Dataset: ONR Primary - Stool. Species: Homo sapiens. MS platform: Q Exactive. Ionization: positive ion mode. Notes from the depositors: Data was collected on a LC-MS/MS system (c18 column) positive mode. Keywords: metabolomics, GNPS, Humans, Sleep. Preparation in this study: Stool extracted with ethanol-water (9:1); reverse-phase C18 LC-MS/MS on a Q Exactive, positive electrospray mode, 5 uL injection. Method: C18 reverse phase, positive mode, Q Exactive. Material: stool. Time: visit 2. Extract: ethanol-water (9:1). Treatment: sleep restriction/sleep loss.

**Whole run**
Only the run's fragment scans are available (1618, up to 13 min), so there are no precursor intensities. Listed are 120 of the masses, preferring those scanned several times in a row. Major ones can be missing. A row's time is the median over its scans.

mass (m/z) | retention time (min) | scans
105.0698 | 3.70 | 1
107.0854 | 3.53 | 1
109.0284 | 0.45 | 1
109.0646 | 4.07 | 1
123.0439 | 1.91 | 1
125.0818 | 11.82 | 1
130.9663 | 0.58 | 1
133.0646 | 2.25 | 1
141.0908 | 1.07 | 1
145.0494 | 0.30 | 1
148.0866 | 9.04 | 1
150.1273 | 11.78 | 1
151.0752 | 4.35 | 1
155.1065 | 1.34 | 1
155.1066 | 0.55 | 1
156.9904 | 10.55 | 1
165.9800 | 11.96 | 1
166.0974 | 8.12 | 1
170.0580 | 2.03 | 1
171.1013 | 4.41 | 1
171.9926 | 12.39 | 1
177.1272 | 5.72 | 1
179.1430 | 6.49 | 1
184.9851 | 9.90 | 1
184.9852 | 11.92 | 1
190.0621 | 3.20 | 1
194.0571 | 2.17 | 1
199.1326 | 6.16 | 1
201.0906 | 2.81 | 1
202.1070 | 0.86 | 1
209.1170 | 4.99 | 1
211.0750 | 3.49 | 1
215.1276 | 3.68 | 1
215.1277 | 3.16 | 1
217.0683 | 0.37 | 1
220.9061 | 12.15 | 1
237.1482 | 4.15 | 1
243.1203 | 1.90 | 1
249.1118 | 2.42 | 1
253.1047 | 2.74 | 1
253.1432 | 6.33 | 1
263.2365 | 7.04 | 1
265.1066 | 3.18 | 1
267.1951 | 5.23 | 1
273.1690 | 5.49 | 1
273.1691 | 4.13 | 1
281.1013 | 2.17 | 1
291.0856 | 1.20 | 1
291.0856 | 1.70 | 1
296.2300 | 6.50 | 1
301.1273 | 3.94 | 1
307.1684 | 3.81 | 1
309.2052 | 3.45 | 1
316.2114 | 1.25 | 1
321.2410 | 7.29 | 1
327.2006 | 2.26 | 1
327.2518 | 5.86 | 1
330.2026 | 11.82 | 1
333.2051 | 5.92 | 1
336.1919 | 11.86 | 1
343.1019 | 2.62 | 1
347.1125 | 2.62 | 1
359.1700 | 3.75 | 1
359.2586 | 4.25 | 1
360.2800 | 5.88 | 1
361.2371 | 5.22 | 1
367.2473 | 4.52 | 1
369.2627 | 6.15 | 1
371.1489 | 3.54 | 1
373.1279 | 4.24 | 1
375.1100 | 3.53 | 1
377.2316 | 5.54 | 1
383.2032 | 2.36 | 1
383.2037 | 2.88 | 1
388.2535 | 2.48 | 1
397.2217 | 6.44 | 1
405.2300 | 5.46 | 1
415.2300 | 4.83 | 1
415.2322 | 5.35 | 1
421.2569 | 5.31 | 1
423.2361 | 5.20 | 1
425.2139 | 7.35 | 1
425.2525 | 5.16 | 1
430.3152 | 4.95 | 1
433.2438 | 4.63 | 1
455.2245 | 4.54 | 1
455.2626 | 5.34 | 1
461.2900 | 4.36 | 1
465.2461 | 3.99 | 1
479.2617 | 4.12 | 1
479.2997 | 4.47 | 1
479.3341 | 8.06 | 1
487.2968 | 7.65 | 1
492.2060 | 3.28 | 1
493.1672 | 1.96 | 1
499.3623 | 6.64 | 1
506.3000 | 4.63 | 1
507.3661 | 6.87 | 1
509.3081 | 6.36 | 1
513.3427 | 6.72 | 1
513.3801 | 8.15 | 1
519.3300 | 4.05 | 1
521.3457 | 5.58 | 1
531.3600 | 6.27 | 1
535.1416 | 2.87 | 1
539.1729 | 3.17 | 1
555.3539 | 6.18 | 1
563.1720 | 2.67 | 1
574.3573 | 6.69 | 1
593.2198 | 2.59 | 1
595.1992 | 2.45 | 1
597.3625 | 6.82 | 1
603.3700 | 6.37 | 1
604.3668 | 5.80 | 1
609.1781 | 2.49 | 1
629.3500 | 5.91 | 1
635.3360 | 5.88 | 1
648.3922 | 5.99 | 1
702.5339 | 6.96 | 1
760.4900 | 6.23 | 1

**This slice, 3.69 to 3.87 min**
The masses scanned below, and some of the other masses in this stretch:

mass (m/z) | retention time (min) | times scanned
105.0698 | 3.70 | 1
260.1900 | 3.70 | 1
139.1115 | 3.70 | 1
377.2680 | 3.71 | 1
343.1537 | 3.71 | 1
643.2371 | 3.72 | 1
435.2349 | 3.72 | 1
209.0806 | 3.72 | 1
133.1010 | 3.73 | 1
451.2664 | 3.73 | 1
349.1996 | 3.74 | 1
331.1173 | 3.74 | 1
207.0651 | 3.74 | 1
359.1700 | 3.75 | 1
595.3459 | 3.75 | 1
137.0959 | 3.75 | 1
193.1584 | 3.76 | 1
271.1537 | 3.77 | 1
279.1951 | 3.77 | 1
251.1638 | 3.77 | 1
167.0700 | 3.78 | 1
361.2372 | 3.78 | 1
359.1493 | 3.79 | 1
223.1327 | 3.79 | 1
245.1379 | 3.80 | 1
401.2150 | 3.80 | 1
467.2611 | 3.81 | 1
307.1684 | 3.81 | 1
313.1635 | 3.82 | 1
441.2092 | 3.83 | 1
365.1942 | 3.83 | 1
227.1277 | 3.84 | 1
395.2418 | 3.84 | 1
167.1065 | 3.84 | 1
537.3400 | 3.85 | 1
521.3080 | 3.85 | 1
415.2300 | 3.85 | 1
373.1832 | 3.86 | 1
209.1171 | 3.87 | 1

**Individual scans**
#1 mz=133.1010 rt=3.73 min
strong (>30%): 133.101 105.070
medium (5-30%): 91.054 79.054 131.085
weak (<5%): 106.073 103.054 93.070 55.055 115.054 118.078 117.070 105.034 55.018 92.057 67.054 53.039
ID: Ion formula C10H13+; adduct and structure open. Confidence 1.00.
Fragment ions:
- m/z 79.054 C6H7+
- m/z 91.054 C7H7+
- m/z 103.054 C8H7+
- m/z 105.070 C8H9+

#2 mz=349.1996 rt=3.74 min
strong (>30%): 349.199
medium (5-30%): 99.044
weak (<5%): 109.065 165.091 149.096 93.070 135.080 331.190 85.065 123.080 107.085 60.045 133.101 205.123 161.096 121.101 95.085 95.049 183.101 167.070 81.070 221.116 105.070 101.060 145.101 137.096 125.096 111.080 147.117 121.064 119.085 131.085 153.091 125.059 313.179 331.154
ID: Ion formula C20H29O5+; adduct and structure open. Confidence 0.99.
Fragment ions:
- m/z 81.070 C6H9+
- m/z 85.065 C5H9O+
- m/z 93.070 C7H9+
- m/z 95.049 C6H7O+
- m/z 95.085 C7H11+
- m/z 99.044 C5H7O2+
- m/z 101.060 C5H9O2+
- m/z 105.070 C8H9+
- m/z 107.085 C8H11+
- m/z 109.065 C7H9O+
- m/z 111.080 C7H11O+
- m/z 119.085 C9H11+
- m/z 121.064 C8H9O+
- m/z 125.059 C7H9O2+
- m/z 131.085 C10H11+
- m/z 137.096 C9H13O+
- m/z 145.101 C11H13+
- m/z 147.117 C11H15+
- m/z 149.096 C10H13O+
- m/z 153.091 C9H13O2+
- m/z 161.096 C11H13O+
- m/z 165.091 C10H13O2+
- m/z 167.070 C9H11O3+
- m/z 183.101 C10H15O3+
- m/z 205.123 C13H17O2+
- m/z 313.179 C20H25O3+
- m/z 331.190 C20H27O4+
- m/z 349.199 C20H29O5+ (precursor)

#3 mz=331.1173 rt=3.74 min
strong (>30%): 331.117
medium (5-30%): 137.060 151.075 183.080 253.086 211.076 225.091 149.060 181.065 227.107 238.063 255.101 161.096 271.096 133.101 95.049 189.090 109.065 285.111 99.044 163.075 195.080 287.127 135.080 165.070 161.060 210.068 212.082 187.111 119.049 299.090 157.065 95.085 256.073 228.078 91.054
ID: Ion formula C18H19O6+; adduct and structure open. Confidence 0.98.
Fragment ions:
- m/z 91.054 C7H7+
- m/z 95.049 C6H7O+
- m/z 95.085 C7H11+
- m/z 99.044 C5H7O2+
- m/z 109.065 C7H9O+
- m/z 119.049 C8H7O+
- m/z 137.060 C8H9O2+
- m/z 149.060 C9H9O2+
- m/z 151.075 C9H11O2+
- m/z 157.065 C11H9O+
- m/z 161.060 C10H9O2+
- m/z 161.096 C11H13O+
- m/z 163.075 C10H11O2+
- m/z 165.070 C13H9+
- m/z 181.065 C13H9O+
- m/z 183.080 C13H11O+
- m/z 187.111 C13H15O+
- m/z 189.090 C12H13O2+
- m/z 195.080 C14H11O+
- m/z 210.068 C14H10O2+•
- m/z 211.076 C14H11O2+
- m/z 212.082 C14H12O2+•
- m/z 225.091 C15H13O2+
- m/z 227.107 C15H15O2+
- m/z 228.078 C14H12O3+•
- m/z 238.063 C15H10O3+•
- m/z 253.086 C16H13O3+
- m/z 255.101 C16H15O3+
- m/z 256.073 C15H12O4+•
- m/z 271.096 C16H15O4+
- m/z 287.127 C17H19O4+
- m/z 299.090 C17H15O5+
- m/z 331.117 C18H19O6+ (precursor)

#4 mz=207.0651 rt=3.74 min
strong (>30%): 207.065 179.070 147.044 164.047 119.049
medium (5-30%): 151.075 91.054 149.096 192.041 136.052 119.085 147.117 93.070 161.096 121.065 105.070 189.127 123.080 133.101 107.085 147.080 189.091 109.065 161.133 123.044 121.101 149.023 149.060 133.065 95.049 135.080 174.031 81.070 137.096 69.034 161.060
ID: Ion formula C11H11O4+; adduct and structure open. Confidence 1.00.
Fragment ions:
- m/z 69.034 C4H5O+
- m/z 91.054 C7H7+
- m/z 93.070 C7H9+
- m/z 95.049 C6H7O+
- m/z 105.070 C8H9+
- m/z 107.085 C8H11+
- m/z 109.065 C7H9O+
- m/z 119.049 C8H7O+
- m/z 119.085 C9H11+
- m/z 121.065 C8H9O+
- m/z 123.044 C7H7O2+
- m/z 133.065 C9H9O+
- m/z 136.052 C8H8O2+•
- m/z 147.044 C9H7O2+
- m/z 149.023 C8H5O3+
- m/z 149.060 C9H9O2+
- m/z 151.075 C9H11O2+
- m/z 161.060 C10H9O2+
- m/z 164.047 C9H8O3+•
- m/z 174.031 C10H6O3+•
- m/z 179.070 C10H11O3+
- m/z 192.041 C10H8O4+•
- m/z 207.065 C11H11O4+ (precursor)

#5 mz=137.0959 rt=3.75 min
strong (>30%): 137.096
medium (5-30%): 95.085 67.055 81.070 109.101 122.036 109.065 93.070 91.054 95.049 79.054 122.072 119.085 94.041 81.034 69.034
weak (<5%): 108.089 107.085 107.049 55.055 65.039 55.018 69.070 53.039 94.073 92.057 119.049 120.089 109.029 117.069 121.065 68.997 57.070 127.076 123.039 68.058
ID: Ion formula C9H13O+; adduct and structure open. Confidence 1.00.
Fragment ions:
- m/z 53.039 C4H5+
- m/z 55.018 C3H3O+
- m/z 55.055 C4H7+
- m/z 65.039 C5H5+
- m/z 67.055 C5H7+
- m/z 69.034 C4H5O+
- m/z 69.070 C5H9+
- m/z 79.054 C6H7+
- m/z 81.034 C5H5O+
- m/z 81.070 C6H9+
- m/z 91.054 C7H7+
- m/z 93.070 C7H9+
- m/z 94.041 C6H6O+•
- m/z 95.049 C6H7O+
- m/z 95.085 C7H11+
- m/z 107.049 C7H7O+
- m/z 107.085 C8H11+
- m/z 109.065 C7H9O+
- m/z 109.101 C8H13+
- m/z 119.085 C9H11+
- m/z 122.072 C8H10O+•
- m/z 137.096 C9H13O+ (precursor)

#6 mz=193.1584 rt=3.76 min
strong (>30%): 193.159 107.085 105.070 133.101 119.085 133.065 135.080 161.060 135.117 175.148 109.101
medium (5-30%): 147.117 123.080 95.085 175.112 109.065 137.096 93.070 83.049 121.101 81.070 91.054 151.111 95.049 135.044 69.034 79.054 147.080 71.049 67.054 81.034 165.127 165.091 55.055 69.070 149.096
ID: Ion formula C13H21O+; adduct and structure open. Confidence 1.00.
Fragment ions:
- m/z 55.055 C4H7+
- m/z 67.054 C5H7+
- m/z 69.034 C4H5O+
- m/z 69.070 C5H9+
- m/z 71.049 C4H7O+
- m/z 79.054 C6H7+
- m/z 81.034 C5H5O+
- m/z 81.070 C6H9+
- m/z 83.049 C5H7O+
- m/z 91.054 C7H7+
- m/z 93.070 C7H9+
- m/z 95.049 C6H7O+
- m/z 95.085 C7H11+
- m/z 105.070 C8H9+
- m/z 107.085 C8H11+
- m/z 109.065 C7H9O+
- m/z 109.101 C8H13+
- m/z 119.085 C9H11+
- m/z 135.117 C10H15+
- m/z 137.096 C9H13O+
- m/z 147.117 C11H15+
- m/z 149.096 C10H13O+
- m/z 151.111 C10H15O+
- m/z 165.127 C11H17O+
- m/z 175.148 C13H19+
- m/z 193.159 C13H21O+ (precursor)

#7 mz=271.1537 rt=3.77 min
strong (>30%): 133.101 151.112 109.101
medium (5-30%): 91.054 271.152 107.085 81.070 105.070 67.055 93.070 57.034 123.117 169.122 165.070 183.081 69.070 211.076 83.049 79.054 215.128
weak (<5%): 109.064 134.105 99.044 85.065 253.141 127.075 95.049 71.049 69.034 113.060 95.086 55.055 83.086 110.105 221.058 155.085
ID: Ion formula C14H23O5+; adduct and structure open. Confidence 0.99.
Fragment ions:
- m/z 57.034 C3H5O+
- m/z 67.055 C5H7+
- m/z 69.070 C5H9+
- m/z 79.054 C6H7+
- m/z 81.070 C6H9+
- m/z 83.049 C5H7O+
- m/z 85.065 C5H9O+
- m/z 91.054 C7H7+
- m/z 93.070 C7H9+
- m/z 99.044 C5H7O2+
- m/z 105.070 C8H9+
- m/z 107.085 C8H11+
- m/z 109.064 C7H9O+
- m/z 109.101 C8H13+
- m/z 123.117 C9H15+
- m/z 127.075 C7H11O2+
- m/z 151.112 C10H15O+
- m/z 169.122 C10H17O2+
- m/z 183.081 C13H11O+
- m/z 215.128 C11H19O4+
- m/z 271.152 C14H23O5+ (precursor)

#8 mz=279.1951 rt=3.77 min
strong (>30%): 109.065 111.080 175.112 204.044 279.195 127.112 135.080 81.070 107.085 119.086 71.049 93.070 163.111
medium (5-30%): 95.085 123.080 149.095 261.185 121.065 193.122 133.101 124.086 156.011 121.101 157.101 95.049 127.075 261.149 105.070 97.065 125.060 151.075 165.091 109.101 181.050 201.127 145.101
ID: Ion formula C17H27O3+; adduct and structure open. Confidence 0.99.
Fragment ions:
- m/z 71.049 C4H7O+
- m/z 81.070 C6H9+
- m/z 93.070 C7H9+
- m/z 95.049 C6H7O+
- m/z 95.085 C7H11+
- m/z 97.065 C6H9O+
- m/z 105.070 C8H9+
- m/z 107.085 C8H11+
- m/z 109.065 C7H9O+
- m/z 109.101 C8H13+
- m/z 111.080 C7H11O+
- m/z 119.086 C9H11+
- m/z 121.065 C8H9O+
- m/z 125.060 C7H9O2+
- m/z 127.075 C7H11O2+
- m/z 127.112 C8H15O+
- m/z 145.101 C11H13+
- m/z 149.095 C10H13O+
- m/z 151.075 C9H11O2+
- m/z 163.111 C11H15O+
- m/z 165.091 C10H13O2+
- m/z 175.112 C12H15O+
- m/z 193.122 C12H17O2+
- m/z 201.127 C14H17O+
- m/z 261.185 C17H25O2+
- m/z 279.195 C17H27O3+ (precursor)

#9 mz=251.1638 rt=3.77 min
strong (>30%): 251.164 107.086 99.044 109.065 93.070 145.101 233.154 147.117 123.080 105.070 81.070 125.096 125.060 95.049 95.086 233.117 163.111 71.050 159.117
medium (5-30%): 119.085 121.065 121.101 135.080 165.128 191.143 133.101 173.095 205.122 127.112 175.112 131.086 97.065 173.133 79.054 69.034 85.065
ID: Level 3: related to the [M+H]+ ion of 1-methyl-4-(6-methylhept-5-en-2-yl)-2,3-dioxabicyclo[2.2.2]oct-5-ene, CC(C)=CCCC(C)C12C=CC(C)(CC1)OO2, with +O -H2 (+13.9793 Da). Formula C15H22O3, [M+H]+. The formula is firmer than the structure.
Fragment ions:
- m/z 69.034 C4H5O+
- m/z 71.050 C4H7O+
- m/z 79.054 C6H7+
- m/z 81.070 C6H9+
- m/z 85.065 C5H9O+
- m/z 93.070 C7H9+
- m/z 95.049 C6H7O+
- m/z 95.086 C7H11+
- m/z 97.065 C6H9O+
- m/z 99.044 C5H7O2+
- m/z 105.070 C8H9+
- m/z 107.086 C8H11+
- m/z 109.065 C7H9O+
- m/z 119.085 C9H11+
- m/z 121.065 C8H9O+
- m/z 125.060 C7H9O2+
- m/z 131.086 C10H11+
- m/z 145.101 C11H13+
- m/z 147.117 C11H15+
- m/z 159.117 C12H15+
- m/z 163.111 C11H15O+
- m/z 173.095 C12H13O+
- m/z 175.112 C12H15O+
- m/z 191.143 C13H19O+
- m/z 233.154 C15H21O2+
- m/z 251.164 C15H23O3+ (precursor)

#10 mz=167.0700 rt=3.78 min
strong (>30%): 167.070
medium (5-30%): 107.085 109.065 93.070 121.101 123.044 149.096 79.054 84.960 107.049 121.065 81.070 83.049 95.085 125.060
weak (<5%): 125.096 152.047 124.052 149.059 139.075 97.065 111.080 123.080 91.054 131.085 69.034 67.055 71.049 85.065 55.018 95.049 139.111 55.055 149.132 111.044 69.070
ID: Ion formula C9H11O3+; adduct and structure open. Confidence 1.00.
Fragment ions:
- m/z 55.018 C3H3O+
- m/z 55.055 C4H7+
- m/z 67.055 C5H7+
- m/z 69.034 C4H5O+
- m/z 69.070 C5H9+
- m/z 71.049 C4H7O+
- m/z 79.054 C6H7+
- m/z 81.070 C6H9+
- m/z 83.049 C5H7O+
- m/z 85.065 C5H9O+
- m/z 91.054 C7H7+
- m/z 93.070 C7H9+
- m/z 95.049 C6H7O+
- m/z 95.085 C7H11+
- m/z 97.065 C6H9O+
- m/z 107.049 C7H7O+
- m/z 109.065 C7H9O+
- m/z 111.044 C6H7O2+
- m/z 111.080 C7H11O+
- m/z 121.065 C8H9O+
- m/z 123.044 C7H7O2+
- m/z 124.052 C7H8O2+•
- m/z 125.060 C7H9O2+
- m/z 139.075 C8H11O2+
- m/z 149.059 C9H9O2+
- m/z 152.047 C8H8O3+•
- m/z 167.070 C9H11O3+ (precursor)

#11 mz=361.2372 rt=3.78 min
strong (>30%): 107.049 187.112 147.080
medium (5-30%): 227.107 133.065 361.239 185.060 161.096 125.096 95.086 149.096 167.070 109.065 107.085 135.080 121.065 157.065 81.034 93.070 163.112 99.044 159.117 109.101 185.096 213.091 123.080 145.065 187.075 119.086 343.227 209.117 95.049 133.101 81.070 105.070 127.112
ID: Ion formula C22H33O4+; adduct and structure open. Confidence 0.99.
Fragment ions:
- m/z 81.034 C5H5O+
- m/z 81.070 C6H9+
- m/z 93.070 C7H9+
- m/z 95.049 C6H7O+
- m/z 95.086 C7H11+
- m/z 99.044 C5H7O2+
- m/z 105.070 C8H9+
- m/z 107.049 C7H7O+
- m/z 107.085 C8H11+
- m/z 109.065 C7H9O+
- m/z 109.101 C8H13+
- m/z 119.086 C9H11+
- m/z 121.065 C8H9O+
- m/z 127.112 C8H15O+
- m/z 133.065 C9H9O+
- m/z 145.065 C10H9O+
- m/z 147.080 C10H11O+
- m/z 149.096 C10H13O+
- m/z 157.065 C11H9O+
- m/z 159.117 C12H15+
- m/z 161.096 C11H13O+
- m/z 163.112 C11H15O+
- m/z 167.070 C9H11O3+
- m/z 185.060 C12H9O2+
- m/z 185.096 C13H13O+
- m/z 187.075 C12H11O2+
- m/z 187.112 C13H15O+
- m/z 209.117 C12H17O3+
- m/z 343.227 C22H31O3+
- m/z 361.239 C22H33O4+ (precursor)

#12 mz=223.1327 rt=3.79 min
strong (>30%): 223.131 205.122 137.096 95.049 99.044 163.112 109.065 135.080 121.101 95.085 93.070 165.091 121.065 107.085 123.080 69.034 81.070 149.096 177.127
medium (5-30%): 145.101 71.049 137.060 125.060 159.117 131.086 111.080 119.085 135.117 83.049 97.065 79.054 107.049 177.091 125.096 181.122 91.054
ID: Ion formula C13H19O3+; adduct and structure open. Confidence 1.00.
Fragment ions:
- m/z 69.034 C4H5O+
- m/z 71.049 C4H7O+
- m/z 79.054 C6H7+
- m/z 81.070 C6H9+
- m/z 83.049 C5H7O+
- m/z 91.054 C7H7+
- m/z 93.070 C7H9+
- m/z 95.049 C6H7O+
- m/z 95.085 C7H11+
- m/z 97.065 C6H9O+
- m/z 99.044 C5H7O2+
- m/z 107.049 C7H7O+
- m/z 107.085 C8H11+
- m/z 109.065 C7H9O+
- m/z 111.080 C7H11O+
- m/z 119.085 C9H11+
- m/z 121.065 C8H9O+
- m/z 125.060 C7H9O2+
- m/z 131.086 C10H11+
- m/z 135.117 C10H15+
- m/z 137.060 C8H9O2+
- m/z 137.096 C9H13O+
- m/z 145.101 C11H13+
- m/z 149.096 C10H13O+
- m/z 159.117 C12H15+
- m/z 163.112 C11H15O+
- m/z 165.091 C10H13O2+
- m/z 177.091 C11H13O2+
- m/z 177.127 C12H17O+
- m/z 181.122 C11H17O2+
- m/z 205.122 C13H17O2+
- m/z 223.131 C13H19O3+ (precursor)

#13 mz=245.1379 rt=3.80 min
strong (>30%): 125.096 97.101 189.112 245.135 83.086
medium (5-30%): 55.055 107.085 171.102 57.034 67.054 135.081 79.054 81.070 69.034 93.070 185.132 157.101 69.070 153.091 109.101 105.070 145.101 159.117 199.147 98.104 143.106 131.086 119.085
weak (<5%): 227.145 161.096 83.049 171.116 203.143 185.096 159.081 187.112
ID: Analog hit: Diethyl 2-methyl-3-oxosuccinate | CCOC(=O)C(=O)C(C)C(=O)OCC | [M+H]+ | delta +42.0470 | +C3H6. That gives C12H20O5 ([M+H]+). The formula is firmer than the structure.
Fragment ions:
- m/z 55.055 C4H7+
- m/z 57.034 C3H5O+
- m/z 67.054 C5H7+
- m/z 69.034 C4H5O+
- m/z 69.070 C5H9+
- m/z 79.054 C6H7+
- m/z 81.070 C6H9+
- m/z 83.086 C6H11+
- m/z 93.070 C7H9+
- m/z 97.101 C7H13+
- m/z 107.085 C8H11+
- m/z 109.101 C8H13+
- m/z 153.091 C9H13O2+
- m/z 161.096 C11H13O+
- m/z 171.102 C9H15O3+
- m/z 189.112 C9H17O4+

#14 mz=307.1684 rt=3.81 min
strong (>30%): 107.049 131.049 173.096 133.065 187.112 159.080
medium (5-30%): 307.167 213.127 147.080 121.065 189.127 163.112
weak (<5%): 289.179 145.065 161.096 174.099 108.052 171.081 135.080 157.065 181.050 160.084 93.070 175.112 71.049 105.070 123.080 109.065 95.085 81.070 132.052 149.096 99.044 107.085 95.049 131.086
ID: Ion formula C21H23O2+; adduct and structure open. Confidence 0.98.
Fragment ions:
- m/z 107.049 C7H7O+
- m/z 121.065 C8H9O+
- m/z 131.049 C9H7O+
- m/z 133.065 C9H9O+
- m/z 147.080 C10H11O+
- m/z 159.080 C11H11O+
- m/z 163.112 C11H15O+
- m/z 173.096 C12H13O+
- m/z 187.112 C13H15O+
- m/z 189.127 C13H17O+
- m/z 213.127 C15H17O+
- m/z 307.167 C21H23O2+ (precursor)

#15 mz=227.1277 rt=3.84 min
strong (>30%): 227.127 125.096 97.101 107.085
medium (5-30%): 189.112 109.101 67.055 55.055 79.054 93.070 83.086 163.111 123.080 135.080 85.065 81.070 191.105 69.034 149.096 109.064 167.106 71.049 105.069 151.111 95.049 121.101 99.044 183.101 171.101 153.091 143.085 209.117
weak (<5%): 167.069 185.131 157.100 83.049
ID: Ion formula C12H19O4+; adduct and structure open. Confidence 1.00.
Fragment ions:
- m/z 55.055 C4H7+
- m/z 67.055 C5H7+
- m/z 69.034 C4H5O+
- m/z 71.049 C4H7O+
- m/z 79.054 C6H7+
- m/z 81.070 C6H9+
- m/z 83.049 C5H7O+
- m/z 83.086 C6H11+
- m/z 85.065 C5H9O+
- m/z 93.070 C7H9+
- m/z 95.049 C6H7O+
- m/z 97.101 C7H13+
- m/z 99.044 C5H7O2+
- m/z 105.069 C8H9+
- m/z 107.085 C8H11+
- m/z 109.064 C7H9O+
- m/z 109.101 C8H13+
- m/z 143.085 C11H11+
- m/z 149.096 C10H13O+
- m/z 151.111 C10H15O+
- m/z 153.091 C9H13O2+
- m/z 163.111 C11H15O+
- m/z 167.069 C9H11O3+
- m/z 167.106 C10H15O2+
- m/z 171.101 C9H15O3+
- m/z 183.101 C10H15O3+
- m/z 189.112 C9H17O4+
- m/z 209.117 C12H17O3+
- m/z 227.127 C12H19O4+ (precursor)

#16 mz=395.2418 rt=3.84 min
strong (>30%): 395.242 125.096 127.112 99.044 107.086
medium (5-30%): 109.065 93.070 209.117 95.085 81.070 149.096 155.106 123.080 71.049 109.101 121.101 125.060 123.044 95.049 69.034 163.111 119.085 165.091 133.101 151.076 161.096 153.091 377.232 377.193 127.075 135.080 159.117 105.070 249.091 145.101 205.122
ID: Best ion formula, uncertain: C22H35O6+. Confidence 0.67.
Fragment ions:
- m/z 69.034 C4H5O+
- m/z 71.049 C4H7O+
- m/z 81.070 C6H9+
- m/z 93.070 C7H9+
- m/z 95.049 C6H7O+
- m/z 95.085 C7H11+
- m/z 99.044 C5H7O2+
- m/z 105.070 C8H9+
- m/z 107.086 C8H11+
- m/z 109.065 C7H9O+
- m/z 109.101 C8H13+
- m/z 119.085 C9H11+
- m/z 123.044 C7H7O2+
- m/z 125.060 C7H9O2+
- m/z 127.075 C7H11O2+
- m/z 127.112 C8H15O+
- m/z 145.101 C11H13+
- m/z 149.096 C10H13O+
- m/z 151.076 C9H11O2+
- m/z 153.091 C9H13O2+
- m/z 155.106 C9H15O2+
- m/z 159.117 C12H15+
- m/z 161.096 C11H13O+
- m/z 163.111 C11H15O+
- m/z 165.091 C10H13O2+
- m/z 205.122 C13H17O2+
- m/z 209.117 C12H17O3+
- m/z 377.232 C22H33O5+
- m/z 395.242 C22H35O6+ (precursor)

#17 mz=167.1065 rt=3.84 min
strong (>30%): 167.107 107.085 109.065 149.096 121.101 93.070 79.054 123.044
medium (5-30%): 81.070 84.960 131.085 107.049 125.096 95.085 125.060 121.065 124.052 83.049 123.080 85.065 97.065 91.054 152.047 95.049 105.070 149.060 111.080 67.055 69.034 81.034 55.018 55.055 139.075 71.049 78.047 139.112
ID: Ion formula C10H15O2+; adduct and structure open. Confidence 1.00.
Fragment ions:
- m/z 55.018 C3H3O+
- m/z 55.055 C4H7+
- m/z 67.055 C5H7+
- m/z 69.034 C4H5O+
- m/z 71.049 C4H7O+
- m/z 78.047 C6H6+•
- m/z 79.054 C6H7+
- m/z 81.034 C5H5O+
- m/z 81.070 C6H9+
- m/z 83.049 C5H7O+
- m/z 85.065 C5H9O+
- m/z 91.054 C7H7+
- m/z 93.070 C7H9+
- m/z 95.049 C6H7O+
- m/z 95.085 C7H11+
- m/z 97.065 C6H9O+
- m/z 105.070 C8H9+
- m/z 107.049 C7H7O+
- m/z 107.085 C8H11+
- m/z 109.065 C7H9O+
- m/z 111.080 C7H11O+
- m/z 121.065 C8H9O+
- m/z 123.044 C7H7O2+
- m/z 124.052 C7H8O2+•
- m/z 125.060 C7H9O2+
- m/z 131.085 C10H11+
- m/z 139.075 C8H11O2+
- m/z 139.112 C9H15O+
- m/z 149.096 C10H13O+
- m/z 167.107 C10H15O2+ (precursor)

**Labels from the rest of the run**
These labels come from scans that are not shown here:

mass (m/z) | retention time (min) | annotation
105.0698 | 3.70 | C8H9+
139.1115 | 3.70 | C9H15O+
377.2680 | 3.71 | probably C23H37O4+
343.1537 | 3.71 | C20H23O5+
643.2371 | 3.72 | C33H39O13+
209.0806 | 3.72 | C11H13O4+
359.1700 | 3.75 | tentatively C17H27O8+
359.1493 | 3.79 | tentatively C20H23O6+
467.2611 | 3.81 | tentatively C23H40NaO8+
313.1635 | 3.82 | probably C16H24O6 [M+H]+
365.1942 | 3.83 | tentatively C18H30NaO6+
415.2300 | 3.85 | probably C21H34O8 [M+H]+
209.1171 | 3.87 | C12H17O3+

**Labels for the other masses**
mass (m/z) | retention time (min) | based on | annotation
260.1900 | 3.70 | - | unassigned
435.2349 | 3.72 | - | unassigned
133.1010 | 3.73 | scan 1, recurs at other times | C10H13+ (perhaps background, or a peak's tail)
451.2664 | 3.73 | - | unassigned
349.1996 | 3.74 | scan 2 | C20H29O5+
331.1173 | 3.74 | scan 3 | C18H19O6+
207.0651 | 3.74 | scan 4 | C11H11O4+
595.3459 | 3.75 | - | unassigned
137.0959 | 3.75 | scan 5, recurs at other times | C9H13O+ (perhaps background, or a peak's tail)
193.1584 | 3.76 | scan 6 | C13H21O+
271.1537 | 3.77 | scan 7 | C14H23O5+
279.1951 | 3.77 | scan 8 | C17H27O3+
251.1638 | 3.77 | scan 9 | probably C15H22O3 [M+H]+
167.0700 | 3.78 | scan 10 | C9H11O3+
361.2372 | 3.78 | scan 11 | C22H33O4+
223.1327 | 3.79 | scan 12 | C13H19O3+
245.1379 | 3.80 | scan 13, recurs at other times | probably C12H20O5 [M+H]+ (perhaps background, or a peak's tail)
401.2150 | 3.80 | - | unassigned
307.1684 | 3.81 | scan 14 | C21H23O2+
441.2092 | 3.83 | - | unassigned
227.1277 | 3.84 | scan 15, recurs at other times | C12H19O4+ (perhaps background, or a peak's tail)
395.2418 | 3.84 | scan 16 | tentatively C22H35O6+
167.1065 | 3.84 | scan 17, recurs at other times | C10H15O2+ (perhaps background, or a peak's tail)
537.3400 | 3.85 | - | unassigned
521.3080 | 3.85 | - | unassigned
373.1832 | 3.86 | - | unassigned